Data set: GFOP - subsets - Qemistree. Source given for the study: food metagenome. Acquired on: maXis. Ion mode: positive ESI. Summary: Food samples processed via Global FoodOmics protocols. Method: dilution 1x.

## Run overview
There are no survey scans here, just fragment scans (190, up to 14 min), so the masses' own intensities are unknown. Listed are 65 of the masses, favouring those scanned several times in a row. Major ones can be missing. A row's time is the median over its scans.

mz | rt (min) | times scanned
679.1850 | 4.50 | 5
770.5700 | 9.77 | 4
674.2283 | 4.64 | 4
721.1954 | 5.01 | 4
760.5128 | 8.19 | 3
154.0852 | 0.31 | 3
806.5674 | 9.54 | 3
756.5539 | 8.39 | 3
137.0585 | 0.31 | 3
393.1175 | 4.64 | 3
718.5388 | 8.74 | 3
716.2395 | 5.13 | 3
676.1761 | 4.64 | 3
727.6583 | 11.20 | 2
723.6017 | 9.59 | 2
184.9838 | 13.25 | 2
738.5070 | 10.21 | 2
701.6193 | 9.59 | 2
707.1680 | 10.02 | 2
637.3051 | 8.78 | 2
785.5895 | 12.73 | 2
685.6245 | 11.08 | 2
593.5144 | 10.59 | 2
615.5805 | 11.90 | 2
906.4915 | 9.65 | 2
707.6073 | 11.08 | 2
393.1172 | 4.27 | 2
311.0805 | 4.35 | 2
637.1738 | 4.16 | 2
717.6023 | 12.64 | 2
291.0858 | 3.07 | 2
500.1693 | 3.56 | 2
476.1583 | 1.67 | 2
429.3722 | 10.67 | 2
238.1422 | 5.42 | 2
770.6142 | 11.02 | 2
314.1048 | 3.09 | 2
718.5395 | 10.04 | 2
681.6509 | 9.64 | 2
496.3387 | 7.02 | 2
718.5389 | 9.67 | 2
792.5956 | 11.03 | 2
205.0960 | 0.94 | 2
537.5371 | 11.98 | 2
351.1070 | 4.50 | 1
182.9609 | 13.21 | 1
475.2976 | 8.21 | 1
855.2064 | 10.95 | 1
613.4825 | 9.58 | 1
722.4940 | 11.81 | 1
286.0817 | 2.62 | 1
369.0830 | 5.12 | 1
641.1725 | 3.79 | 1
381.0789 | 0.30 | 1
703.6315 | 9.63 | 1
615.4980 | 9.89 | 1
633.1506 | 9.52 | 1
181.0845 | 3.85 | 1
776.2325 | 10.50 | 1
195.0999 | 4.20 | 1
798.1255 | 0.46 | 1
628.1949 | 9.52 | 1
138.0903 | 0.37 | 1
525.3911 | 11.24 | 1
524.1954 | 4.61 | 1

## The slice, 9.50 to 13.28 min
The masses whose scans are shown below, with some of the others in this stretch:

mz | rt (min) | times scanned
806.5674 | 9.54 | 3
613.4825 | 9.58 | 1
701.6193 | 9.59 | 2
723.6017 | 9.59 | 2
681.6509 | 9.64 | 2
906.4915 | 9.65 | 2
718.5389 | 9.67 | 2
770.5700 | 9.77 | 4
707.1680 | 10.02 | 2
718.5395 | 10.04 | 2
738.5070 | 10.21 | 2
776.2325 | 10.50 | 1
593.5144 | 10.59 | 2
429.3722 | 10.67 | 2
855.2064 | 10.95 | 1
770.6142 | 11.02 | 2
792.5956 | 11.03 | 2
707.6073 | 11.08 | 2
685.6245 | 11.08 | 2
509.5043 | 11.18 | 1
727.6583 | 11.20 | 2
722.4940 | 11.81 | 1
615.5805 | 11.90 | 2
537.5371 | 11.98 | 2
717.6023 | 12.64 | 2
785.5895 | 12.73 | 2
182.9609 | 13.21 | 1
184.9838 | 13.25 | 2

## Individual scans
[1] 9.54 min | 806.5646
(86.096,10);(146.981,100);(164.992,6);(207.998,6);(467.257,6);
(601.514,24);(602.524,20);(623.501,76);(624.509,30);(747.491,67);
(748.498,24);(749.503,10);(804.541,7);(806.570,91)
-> Mass differences fit C3H9N to 747.491. Best ion formula, uncertain: C44H82NNaO8P+. Confidence 0.74.

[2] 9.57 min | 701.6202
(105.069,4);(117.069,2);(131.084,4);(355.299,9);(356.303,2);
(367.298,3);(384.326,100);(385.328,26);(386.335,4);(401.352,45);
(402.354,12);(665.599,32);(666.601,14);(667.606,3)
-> Mass differences fit 2 H2O to 665.599. Best ion formula, uncertain: C44H81N2O4+. Confidence 0.67.
Structure candidates for C44H80N2O4 [M+H]+, most likely first:
- 28% CCCCCCC(O)CCCCCCCCCCC(=O)NCc1cccc(CNC(=O)CCCCCCCCCCC(O)CCCCCC)c1
- 17% CCCCCCC(O)CCCCCCCCCCC(=O)NCc1ccc(CNC(=O)CCCCCCCCCCC(O)CCCCCC)cc1
- 3% CCCCCCCC(O)CCCCCCCCCC(=O)NCc1cccc(CNC(=O)CCCCCCCCCC(O)CCCCCCC)c1
- 52% other

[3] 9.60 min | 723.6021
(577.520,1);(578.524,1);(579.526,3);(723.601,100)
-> Best ion formula, uncertain: C44H80N2NaO4+. This ion alone may not settle the call. Confidence 0.73.

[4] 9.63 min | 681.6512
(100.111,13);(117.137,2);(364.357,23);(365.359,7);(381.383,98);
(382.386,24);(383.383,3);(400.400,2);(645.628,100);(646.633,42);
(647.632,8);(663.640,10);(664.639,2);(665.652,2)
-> Mass differences fit 2 H2O to 645.628. Tentatively CCCCCCC(O)CCCCCCCCCCC(=O)NCCCCCCNC(=O)CCCCCCCCCCC(O)CCCCCC or a related isomer (C42H84N2O4, [M+H]+). Confidence 0.51.

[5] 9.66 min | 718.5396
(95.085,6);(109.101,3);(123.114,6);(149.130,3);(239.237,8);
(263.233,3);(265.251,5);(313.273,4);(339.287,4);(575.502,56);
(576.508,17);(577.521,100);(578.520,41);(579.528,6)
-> Likely formula C39H76NO8P ([M+H]+, ion C39H77NO8P+). Confidence 0.95.

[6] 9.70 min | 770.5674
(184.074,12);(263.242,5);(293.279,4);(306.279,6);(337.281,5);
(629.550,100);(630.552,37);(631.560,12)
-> Level 4: C43H81NO8P+.

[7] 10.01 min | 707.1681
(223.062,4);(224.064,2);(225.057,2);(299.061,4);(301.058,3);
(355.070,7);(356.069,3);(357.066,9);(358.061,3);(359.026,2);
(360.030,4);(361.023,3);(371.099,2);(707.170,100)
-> Likely siloxane background ion. A better scan would help confirm this. Confidence 0.93.

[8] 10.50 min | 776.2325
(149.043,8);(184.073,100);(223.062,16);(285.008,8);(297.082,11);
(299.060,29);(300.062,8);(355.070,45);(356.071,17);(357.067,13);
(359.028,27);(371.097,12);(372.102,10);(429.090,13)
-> Likely siloxane background ion. Confidence 0.95.

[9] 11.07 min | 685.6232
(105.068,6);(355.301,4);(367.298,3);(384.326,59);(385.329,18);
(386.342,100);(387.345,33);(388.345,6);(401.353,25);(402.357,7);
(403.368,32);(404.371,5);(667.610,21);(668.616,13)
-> Mass differences fit H2O to 667.610. Best ion formula, uncertain: C44H81N2O3+. Confidence 0.59.
Structure candidates for C44H80N2O3 [M+H]+, most likely first:
- 26% CCCCCCCCCCCCCCCCCC(=O)NCc1cccc(CNC(=O)CCCCCCCCCCC(O)CCCCCC)c1
- 74% other

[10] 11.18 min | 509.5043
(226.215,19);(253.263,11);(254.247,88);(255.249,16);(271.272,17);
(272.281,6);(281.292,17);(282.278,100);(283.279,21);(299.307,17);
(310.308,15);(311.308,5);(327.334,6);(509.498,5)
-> Tentatively N-[2-(tetradecanoylamino)ethyl]hexadecanamide, CCCCCCCCCCCCCCCC(=O)NCCNC(=O)CCCCCCCCCCCCC or a related isomer (C32H64N2O2, [M+H]+). Confidence 0.50.

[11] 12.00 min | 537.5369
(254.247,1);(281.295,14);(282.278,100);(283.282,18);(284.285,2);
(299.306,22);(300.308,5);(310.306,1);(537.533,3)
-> Tentatively N-[2-(hexadecanoylamino)ethyl]hexadecanamide, CCCCCCCCCCCCCCCC(=O)NCCNC(=O)CCCCCCCCCCCCCCC or a related isomer (C34H68N2O2, [M+H]+). Confidence 0.68. Class: Fatty Acyls.

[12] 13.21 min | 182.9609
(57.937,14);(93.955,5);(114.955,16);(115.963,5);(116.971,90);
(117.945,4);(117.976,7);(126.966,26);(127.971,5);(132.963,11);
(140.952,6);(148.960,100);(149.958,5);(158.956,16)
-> Likely inorganic or metal-containing ion. Confidence 0.80.

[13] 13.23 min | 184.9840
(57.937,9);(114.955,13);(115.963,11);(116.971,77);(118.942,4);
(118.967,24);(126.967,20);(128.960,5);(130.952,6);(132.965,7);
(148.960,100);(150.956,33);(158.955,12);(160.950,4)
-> Likely inorganic or metal-containing ion. Confidence 0.80.

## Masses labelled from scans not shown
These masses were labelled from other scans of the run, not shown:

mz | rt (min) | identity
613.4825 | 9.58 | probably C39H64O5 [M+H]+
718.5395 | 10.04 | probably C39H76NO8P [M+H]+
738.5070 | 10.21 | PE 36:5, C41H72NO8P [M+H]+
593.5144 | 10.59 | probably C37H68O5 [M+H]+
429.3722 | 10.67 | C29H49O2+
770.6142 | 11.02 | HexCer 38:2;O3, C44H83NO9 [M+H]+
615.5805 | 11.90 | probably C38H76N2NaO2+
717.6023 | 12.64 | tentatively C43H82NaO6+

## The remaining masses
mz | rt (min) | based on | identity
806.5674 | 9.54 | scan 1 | tentatively C44H82NNaO8P+
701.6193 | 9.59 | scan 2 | tentatively C44H81N2O4+
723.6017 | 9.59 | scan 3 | tentatively C44H80N2NaO4+
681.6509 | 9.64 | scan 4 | tentatively CCCCCCC(O)CCCCCCCCCCC(=O)NCCCCCCNC(=O)CCCCCCCCCCC(O)CCCCCC or an isomer, C42H84N2O4 [M+H]+, usually a lab contaminant
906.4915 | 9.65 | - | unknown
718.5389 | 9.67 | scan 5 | probably C39H76NO8P [M+H]+
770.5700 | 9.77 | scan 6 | C43H81NO8P+
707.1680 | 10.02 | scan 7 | probably a siloxane background ion
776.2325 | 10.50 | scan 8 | probably a siloxane background ion
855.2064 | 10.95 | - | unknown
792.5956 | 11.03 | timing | probably [M+Na]+ of the molecule that gives 770.6142 (HexCer 38:2;O3)
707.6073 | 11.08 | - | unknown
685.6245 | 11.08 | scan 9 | tentatively C44H81N2O3+
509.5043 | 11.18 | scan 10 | tentatively N-[2-(tetradecanoylamino)ethyl]hexadecanamide or an isomer, C32H64N2O2 [M+H]+, usually a lab contaminant
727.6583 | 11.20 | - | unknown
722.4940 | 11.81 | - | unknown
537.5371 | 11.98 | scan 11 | tentatively N-[2-(hexadecanoylamino)ethyl]hexadecanamide or an isomer, C34H68N2O2 [M+H]+, usually a lab contaminant
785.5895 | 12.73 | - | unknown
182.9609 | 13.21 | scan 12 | probably an inorganic or metal-containing ion
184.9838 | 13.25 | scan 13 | probably an inorganic or metal-containing ion

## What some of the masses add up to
- At 11.02 min, 2 masses probably come from one molecule, HexCer 38:2;O3 (C44H83NO9): 770.6142 [M+H]+ and 792.5956 [M+Na]+.